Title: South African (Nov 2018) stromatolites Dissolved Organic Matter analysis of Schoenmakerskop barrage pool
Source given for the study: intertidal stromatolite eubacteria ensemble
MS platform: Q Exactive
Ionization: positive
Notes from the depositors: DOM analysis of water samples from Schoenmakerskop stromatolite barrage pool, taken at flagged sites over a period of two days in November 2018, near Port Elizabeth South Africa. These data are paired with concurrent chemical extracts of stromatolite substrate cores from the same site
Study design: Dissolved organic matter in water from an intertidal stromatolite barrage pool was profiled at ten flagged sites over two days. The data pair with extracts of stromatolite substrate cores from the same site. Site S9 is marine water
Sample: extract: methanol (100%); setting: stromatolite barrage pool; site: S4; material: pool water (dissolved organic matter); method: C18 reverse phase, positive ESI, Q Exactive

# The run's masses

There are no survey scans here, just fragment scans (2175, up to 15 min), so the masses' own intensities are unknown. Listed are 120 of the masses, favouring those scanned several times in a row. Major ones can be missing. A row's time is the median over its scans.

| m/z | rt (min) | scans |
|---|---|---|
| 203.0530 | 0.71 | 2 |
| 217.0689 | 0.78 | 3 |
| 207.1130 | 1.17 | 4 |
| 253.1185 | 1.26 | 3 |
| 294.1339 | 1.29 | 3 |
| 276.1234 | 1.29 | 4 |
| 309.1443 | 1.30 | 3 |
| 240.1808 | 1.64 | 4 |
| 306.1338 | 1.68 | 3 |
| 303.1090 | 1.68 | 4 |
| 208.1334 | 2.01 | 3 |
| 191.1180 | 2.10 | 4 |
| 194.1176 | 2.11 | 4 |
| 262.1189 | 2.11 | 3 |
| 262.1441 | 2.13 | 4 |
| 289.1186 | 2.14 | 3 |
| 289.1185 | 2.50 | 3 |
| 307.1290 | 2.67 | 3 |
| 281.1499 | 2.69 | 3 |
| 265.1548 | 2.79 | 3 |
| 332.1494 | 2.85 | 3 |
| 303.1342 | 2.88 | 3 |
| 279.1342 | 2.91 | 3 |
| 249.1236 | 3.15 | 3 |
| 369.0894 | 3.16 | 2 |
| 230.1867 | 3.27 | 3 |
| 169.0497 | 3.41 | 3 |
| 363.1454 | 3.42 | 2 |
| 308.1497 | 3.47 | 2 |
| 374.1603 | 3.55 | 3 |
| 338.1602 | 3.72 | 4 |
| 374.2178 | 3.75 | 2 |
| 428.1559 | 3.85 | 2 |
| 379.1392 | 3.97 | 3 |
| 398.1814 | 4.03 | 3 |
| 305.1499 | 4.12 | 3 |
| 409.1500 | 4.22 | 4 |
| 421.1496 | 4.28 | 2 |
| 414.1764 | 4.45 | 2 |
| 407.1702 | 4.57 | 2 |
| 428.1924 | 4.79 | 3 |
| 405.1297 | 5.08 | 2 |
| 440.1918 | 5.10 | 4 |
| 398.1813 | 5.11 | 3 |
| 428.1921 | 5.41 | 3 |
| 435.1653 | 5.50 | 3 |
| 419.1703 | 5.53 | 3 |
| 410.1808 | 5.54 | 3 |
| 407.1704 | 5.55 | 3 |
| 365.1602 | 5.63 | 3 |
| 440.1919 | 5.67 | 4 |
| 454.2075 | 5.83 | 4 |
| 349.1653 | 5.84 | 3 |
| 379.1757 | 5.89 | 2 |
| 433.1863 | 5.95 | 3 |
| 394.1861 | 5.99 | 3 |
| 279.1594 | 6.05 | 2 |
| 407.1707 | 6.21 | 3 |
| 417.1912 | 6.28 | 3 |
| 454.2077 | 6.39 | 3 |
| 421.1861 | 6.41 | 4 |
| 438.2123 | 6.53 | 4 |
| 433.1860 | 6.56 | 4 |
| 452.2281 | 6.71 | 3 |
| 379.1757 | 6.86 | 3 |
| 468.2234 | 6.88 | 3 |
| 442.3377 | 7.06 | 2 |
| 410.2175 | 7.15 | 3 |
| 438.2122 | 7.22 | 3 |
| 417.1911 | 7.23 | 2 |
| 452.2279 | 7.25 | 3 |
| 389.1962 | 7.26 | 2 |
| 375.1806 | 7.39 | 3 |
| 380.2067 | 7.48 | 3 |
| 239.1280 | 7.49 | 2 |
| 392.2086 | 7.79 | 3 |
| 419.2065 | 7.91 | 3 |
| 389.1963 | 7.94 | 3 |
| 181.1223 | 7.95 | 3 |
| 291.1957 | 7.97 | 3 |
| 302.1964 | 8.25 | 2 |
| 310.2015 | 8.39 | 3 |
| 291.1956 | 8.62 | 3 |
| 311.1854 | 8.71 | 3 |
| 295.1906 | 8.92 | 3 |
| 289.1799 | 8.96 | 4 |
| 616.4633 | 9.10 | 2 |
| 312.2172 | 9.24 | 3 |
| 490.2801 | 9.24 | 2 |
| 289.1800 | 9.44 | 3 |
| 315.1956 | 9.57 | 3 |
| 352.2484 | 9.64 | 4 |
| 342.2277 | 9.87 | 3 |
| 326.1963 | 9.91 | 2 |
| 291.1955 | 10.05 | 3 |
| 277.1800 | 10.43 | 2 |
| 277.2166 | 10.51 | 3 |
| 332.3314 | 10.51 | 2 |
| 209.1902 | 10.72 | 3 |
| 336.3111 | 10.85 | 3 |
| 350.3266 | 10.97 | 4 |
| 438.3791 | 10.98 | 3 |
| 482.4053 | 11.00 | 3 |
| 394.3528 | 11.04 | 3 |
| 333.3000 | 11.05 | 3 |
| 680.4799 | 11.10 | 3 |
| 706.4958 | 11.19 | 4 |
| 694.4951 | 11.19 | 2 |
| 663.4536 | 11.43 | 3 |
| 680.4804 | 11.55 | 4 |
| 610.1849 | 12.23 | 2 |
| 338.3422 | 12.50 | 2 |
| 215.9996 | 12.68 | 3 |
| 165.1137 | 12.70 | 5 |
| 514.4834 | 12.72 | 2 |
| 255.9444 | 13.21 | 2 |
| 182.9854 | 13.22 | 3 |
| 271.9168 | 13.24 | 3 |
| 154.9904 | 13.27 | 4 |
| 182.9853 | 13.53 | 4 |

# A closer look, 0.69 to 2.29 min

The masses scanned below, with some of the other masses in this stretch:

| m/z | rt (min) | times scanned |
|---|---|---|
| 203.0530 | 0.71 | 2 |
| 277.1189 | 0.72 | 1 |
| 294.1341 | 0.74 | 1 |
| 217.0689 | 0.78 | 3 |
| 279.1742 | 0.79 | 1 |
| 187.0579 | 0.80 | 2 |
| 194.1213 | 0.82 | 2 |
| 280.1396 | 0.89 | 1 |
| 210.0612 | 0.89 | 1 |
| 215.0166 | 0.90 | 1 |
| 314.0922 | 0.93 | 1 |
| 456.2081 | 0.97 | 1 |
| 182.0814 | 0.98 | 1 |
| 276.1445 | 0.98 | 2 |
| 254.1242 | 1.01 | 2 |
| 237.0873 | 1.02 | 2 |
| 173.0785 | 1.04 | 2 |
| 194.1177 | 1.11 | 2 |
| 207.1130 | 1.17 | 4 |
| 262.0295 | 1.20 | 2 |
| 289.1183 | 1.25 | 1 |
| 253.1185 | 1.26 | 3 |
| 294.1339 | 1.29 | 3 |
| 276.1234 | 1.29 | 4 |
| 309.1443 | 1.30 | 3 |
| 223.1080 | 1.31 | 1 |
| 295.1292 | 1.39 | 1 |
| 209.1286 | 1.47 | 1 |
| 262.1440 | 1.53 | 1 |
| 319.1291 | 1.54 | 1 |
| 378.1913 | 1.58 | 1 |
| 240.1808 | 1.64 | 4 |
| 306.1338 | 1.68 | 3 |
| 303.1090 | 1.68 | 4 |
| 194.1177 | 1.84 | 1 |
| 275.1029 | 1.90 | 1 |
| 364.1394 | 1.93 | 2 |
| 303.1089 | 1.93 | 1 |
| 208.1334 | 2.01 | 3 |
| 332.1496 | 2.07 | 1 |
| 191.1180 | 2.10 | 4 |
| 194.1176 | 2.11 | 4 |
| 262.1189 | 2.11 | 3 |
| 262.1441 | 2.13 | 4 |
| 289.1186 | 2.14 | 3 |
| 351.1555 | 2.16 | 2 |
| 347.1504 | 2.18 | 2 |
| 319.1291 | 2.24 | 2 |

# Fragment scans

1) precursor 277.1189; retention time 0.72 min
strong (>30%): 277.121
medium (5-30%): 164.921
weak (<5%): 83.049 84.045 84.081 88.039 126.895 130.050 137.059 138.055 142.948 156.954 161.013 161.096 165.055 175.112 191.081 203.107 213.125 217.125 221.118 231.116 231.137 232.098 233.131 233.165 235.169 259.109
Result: Precursor loses H2O to 259.109, CH3NO to 232.098. Low-mass fragments fit 138.055 C7H8NO2+, 88.039 C3H6NO2+, 84.081 C5H10N+, 84.045 C4H6NO+, 83.049 C5H7O+. Possible markers: 84.045 (glutamate or glutamine fragment). Formula: undetermined. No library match.

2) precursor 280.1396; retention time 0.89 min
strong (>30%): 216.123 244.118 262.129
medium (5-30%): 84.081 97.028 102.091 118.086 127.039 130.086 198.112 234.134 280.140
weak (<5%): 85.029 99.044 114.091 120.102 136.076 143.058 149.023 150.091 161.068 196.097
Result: Assigned ions: 262.129 C11H20NO6+, 244.118 C11H18NO5+, 216.123 C10H18NO4+. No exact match. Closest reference: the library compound, CC(C)CC(NC(C=O)C(O)C(O)C(O)CO)C(=O)O ([M+H]+ 294.1547), shifted by -14.0157 (-CH2). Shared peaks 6, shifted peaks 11. That gives C11H21NO7 ([M+H]+). Treat the relationship as a lead only.

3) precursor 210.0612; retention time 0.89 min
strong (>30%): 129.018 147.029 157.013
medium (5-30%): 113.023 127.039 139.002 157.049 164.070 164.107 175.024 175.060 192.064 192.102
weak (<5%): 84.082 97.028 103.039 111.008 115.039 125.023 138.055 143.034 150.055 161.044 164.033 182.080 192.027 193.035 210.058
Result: Precursor loses H2O + NH3 to 175.024. Fragments: 157.013 C6H5O5+, 147.029 C5H7O5+, 129.018 C5H5O4+. [M+NH4]+ of C6H8O7, probably Citric acid, O=C(O)CC(O)(CC(=O)O)C(=O)O.
Structure candidates for C6H8O7 [M+NH4]+, most likely first:
Citric acid, O=C(O)CC(O)(CC(=O)O)C(=O)O 88%
none of these 12%

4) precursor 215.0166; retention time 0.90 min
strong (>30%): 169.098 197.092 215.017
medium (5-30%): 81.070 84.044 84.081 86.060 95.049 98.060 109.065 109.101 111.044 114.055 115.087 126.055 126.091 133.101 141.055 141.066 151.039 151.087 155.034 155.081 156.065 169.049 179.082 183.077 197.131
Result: Comes out with scan 3, and the two masses fit one molecule, C6H8O7, as [M+NH4]+ there and [M+Na]+ here. From this scan alone: Formula: undetermined. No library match.

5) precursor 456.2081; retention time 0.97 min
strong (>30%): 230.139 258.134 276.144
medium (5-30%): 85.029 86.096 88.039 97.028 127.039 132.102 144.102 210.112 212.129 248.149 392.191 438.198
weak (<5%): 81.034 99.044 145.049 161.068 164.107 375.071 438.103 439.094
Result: Assigned ions: 276.144 C12H22NO6+, 258.134 C12H20NO5+, 230.139 C11H20NO4+, 132.102 C6H14NO2+. The ion is C18H34NO12+.

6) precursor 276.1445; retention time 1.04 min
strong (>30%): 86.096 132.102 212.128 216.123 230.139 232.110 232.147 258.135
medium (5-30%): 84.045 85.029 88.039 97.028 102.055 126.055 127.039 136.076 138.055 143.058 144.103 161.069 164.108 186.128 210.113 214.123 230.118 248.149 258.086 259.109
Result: Precursor loses H2O to 258.135, CH2O2 to 230.139, C2H4O2 to 216.123, CH2O2 + H2O to 212.128. Assigned product ions: 230.139 C11H20NO4+, 216.123 C10H18NO4+. The ion is C12H22NO6+.
Structure candidates for C12H23NO7 [M+H-H2O]+, most likely first:
CC(C)CC(NC(C=O)C(O)C(O)C(O)CO)C(=O)O 24%
CC(C)CC(NCC(=O)C(O)C(O)C(O)CO)C(=O)O 6%
none of these 70%

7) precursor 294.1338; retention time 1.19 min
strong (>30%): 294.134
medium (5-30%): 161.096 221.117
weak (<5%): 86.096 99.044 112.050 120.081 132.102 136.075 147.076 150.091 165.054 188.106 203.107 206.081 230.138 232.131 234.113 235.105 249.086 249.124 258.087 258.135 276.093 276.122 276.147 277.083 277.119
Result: Peaks explained: 221.117 C13H17O3+, 203.107 C13H15O2+, 165.054 C9H9O3+, 161.096 C11H13O+, 136.075 C8H10NO+, 120.081 C8H10N+. Likely formula C15H19NO5 ([M+H]+, ion C15H20NO5+).

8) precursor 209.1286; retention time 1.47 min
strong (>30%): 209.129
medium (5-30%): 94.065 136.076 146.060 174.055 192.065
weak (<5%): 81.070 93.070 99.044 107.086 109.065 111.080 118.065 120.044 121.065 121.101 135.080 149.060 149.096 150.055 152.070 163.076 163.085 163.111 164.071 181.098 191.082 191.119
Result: Fragment formulas: 164.071 C9H10NO2+, 146.060 C9H8NO+, 136.076 C8H10NO+, 94.065 C6H8N+. The ion is C11H17N2O2+.

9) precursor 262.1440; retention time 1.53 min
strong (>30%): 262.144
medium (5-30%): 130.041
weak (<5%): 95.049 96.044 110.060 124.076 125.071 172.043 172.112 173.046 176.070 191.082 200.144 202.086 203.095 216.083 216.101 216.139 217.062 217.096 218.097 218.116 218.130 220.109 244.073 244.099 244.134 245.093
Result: Fragments: 244.134 C15H18NO2+, 216.139 C14H18NO+, 202.086 C12H12NO2+, 172.112 C12H14N+. The ion is C15H20NO3+.

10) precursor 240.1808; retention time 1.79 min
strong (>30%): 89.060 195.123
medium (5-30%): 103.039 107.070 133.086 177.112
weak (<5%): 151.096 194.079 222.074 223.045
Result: Fragments: 195.123 C8H19O5+, 89.060 C4H9O2+. Likely formula C10H22O5 ([M+NH4]+, ion C10H26NO5+). Likely class: Organooxygen compounds.
Structure candidates for C10H22O5 [M+NH4]+, most likely first:
3,6,9,12-Tetraoxatetradecan-1-ol, CCOCCOCCOCCOCCO 43%
none of these 57%

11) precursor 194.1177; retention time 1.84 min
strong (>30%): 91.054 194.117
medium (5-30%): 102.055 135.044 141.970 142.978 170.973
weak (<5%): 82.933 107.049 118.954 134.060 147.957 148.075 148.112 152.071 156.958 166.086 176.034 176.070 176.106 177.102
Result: The ion is C11H16NO2+.
Structure candidates for C11H16NO2 [M]+, most likely first:
benzyl-(carboxymethyl)-dimethylazanium, C[N+](C)(CC(=O)O)Cc1ccccc1 6%
(4-carboxyphenyl)methyl-trimethylazanium, C[N+](C)(C)Cc1ccc(C(=O)O)cc1 4%
none of these 90%

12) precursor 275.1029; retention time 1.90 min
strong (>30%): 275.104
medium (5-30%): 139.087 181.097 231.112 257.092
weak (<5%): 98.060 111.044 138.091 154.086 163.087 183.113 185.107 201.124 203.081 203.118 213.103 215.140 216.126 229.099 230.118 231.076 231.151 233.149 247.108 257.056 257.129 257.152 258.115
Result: Assigned ions: 257.092 C14H13N2O3+, 231.112 C13H15N2O2+, 139.087 C7H11N2O+. Ion formula probably C14H15N2O4+.

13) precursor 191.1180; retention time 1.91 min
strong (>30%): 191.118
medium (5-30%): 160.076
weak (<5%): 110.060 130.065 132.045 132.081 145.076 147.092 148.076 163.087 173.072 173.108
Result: Losses: H2O (water) to 173.108, CH5N (methylamine) to 160.076. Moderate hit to alline, CN1CCC2(O)c3ccccc3NC12; C11H14N2O as [M+H]+. The formula is firmer than the structure. Belongs to Indoles and derivatives.

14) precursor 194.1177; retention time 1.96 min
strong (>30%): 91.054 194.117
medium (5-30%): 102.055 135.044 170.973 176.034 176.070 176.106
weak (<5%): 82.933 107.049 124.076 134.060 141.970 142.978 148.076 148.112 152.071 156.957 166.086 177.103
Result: Peaks explained: 176.106 C11H14NO+, 135.044 C8H7O2+, 102.055 C4H8NO2+, 91.054 C7H7+. The ion is C11H16NO2+.

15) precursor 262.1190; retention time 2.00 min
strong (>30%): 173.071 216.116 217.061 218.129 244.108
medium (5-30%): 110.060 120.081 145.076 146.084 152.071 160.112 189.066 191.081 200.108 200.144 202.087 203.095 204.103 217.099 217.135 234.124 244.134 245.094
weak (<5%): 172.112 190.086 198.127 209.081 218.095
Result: Fragment formulas: 244.108 C13H14N3O2+, 173.071 C10H9N2O+. Likely formula C13H15N3O3 ([M+H]+, ion C13H16N3O3+).

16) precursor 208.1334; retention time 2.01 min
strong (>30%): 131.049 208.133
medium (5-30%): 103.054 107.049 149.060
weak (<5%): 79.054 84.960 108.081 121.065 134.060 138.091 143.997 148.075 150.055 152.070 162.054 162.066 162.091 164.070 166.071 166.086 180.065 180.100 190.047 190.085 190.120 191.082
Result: Fragment formulas: 149.060 C9H9O2+, 131.049 C9H7O+, 107.049 C7H7O+, 103.054 C8H7+. The ion is C12H18NO2+.

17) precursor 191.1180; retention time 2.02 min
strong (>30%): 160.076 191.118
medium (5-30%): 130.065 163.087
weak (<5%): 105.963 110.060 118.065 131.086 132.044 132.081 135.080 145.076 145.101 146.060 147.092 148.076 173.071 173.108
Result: Assigned product ions: 173.108 C11H13N2+, 160.076 C10H10NO+, 130.065 C9H8N+. Formula C11H14N2O, ion [M+H]+. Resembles alline (CN1CCC2(O)c3ccccc3NC12) but not peak for peak; possibly an isomer. (Indoles and derivatives)

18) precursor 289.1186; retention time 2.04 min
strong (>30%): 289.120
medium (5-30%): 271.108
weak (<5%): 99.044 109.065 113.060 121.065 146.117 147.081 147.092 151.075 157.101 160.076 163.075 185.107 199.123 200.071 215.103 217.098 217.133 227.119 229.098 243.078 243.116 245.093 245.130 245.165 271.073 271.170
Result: Assigned ions: 271.108 C15H15N2O3+, 229.098 C13H13N2O2+, 227.119 C14H15N2O+, 185.107 C12H13N2+. The ion is C15H17N2O4+.
Structure candidates for C15H16N2O4 [M+H]+, most likely first:
Apaziquone, Cn1c(C=CCO)c(CO)c2c1C(=O)C=C(N1CC1)C2=O 42%
none of these 58%

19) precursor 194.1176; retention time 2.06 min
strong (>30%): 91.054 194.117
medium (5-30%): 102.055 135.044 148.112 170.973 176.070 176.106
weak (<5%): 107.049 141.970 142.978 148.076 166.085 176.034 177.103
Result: Fragment formulas: 135.044 C8H7O2+, 102.055 C4H8NO2+, 91.054 C7H7+. The ion is C11H16NO2+.

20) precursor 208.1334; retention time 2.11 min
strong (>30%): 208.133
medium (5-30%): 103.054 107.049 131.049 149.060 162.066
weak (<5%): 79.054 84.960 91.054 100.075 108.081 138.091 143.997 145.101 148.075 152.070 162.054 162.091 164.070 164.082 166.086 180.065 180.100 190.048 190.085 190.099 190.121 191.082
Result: Peaks explained: 149.060 C9H9O2+, 131.049 C9H7O+, 107.049 C7H7O+, 103.054 C8H7+. The ion is C12H18NO2+.

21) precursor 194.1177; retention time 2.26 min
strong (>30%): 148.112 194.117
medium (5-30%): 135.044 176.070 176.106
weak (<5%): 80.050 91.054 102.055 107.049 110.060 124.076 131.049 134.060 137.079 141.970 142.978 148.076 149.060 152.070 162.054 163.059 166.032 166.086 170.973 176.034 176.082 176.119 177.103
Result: Assigned ions: 148.112 C10H14N+, 135.044 C8H7O2+. Likely formula C11H15NO2 ([M+H]+, ion C11H16NO2+). Likely class: Carboxylic acids and derivatives.
Structure candidates for C11H15NO2 [M+H]+, most likely first:
N,N-Dimethyl-phenylalanine, CN(C)C(Cc1ccccc1)C(=O)O 35%
none of these 65%

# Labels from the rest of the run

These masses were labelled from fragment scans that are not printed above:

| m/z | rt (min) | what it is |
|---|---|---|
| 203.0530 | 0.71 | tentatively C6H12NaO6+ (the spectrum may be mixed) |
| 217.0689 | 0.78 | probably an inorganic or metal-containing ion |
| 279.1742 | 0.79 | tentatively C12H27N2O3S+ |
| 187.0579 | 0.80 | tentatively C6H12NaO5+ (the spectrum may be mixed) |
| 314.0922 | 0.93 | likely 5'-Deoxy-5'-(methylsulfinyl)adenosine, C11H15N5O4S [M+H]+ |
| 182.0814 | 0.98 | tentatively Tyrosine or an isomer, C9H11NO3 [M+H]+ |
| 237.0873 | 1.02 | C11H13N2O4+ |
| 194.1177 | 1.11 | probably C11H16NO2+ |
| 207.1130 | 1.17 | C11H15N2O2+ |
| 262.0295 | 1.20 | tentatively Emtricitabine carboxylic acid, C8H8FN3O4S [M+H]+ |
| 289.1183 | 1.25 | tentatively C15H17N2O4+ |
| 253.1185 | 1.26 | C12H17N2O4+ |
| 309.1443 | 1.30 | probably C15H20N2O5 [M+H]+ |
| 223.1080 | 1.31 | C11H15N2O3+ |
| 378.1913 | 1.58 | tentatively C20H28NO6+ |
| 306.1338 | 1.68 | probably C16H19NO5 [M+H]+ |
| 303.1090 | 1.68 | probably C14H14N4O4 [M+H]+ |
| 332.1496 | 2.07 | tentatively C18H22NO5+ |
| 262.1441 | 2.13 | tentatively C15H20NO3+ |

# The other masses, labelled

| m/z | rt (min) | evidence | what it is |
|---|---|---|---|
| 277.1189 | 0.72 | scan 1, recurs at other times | unknown (perhaps background, or a peak's tail) |
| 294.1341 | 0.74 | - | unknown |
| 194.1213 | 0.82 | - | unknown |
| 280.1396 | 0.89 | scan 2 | probably C11H21NO7 [M+H]+ |
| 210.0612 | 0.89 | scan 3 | likely Citric acid, C6H8O7 [M+NH4]+ |
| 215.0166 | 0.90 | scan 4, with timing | probably [M+Na]+ of the molecule that gives 210.0612 (likely Citric acid) |
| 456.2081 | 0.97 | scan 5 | C18H34NO12+ |
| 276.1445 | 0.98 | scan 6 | C12H22NO6+ |
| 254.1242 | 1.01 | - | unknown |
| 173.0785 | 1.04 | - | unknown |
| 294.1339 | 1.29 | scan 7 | probably C15H19NO5 [M+H]+ |
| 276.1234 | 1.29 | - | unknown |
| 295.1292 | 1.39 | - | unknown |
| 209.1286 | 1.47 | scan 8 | C11H17N2O2+ |
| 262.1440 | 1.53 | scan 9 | C15H20NO3+ |
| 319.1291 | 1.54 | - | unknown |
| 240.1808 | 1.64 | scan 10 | probably C10H22O5 [M+NH4]+ |
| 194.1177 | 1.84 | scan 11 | C11H16NO2+ |
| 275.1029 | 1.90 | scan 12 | tentatively C14H15N2O4+ |
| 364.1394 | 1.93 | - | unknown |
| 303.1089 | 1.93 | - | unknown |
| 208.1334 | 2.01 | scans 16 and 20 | C12H18NO2+ |
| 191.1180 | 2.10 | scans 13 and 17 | tentatively alline or an isomer, C11H14N2O [M+H]+ |
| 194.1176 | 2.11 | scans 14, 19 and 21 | probably C11H15NO2 [M+H]+ |
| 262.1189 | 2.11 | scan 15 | probably C13H15N3O3 [M+H]+ |
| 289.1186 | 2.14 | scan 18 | C15H17N2O4+ |
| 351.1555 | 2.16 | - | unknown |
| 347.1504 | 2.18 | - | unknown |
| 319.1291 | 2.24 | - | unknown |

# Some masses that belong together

- At 0.89 min, 2 masses probably come from one molecule, likely Citric acid (C6H8O7): 210.0612 [M+NH4]+ and 215.0166 [M+Na]+.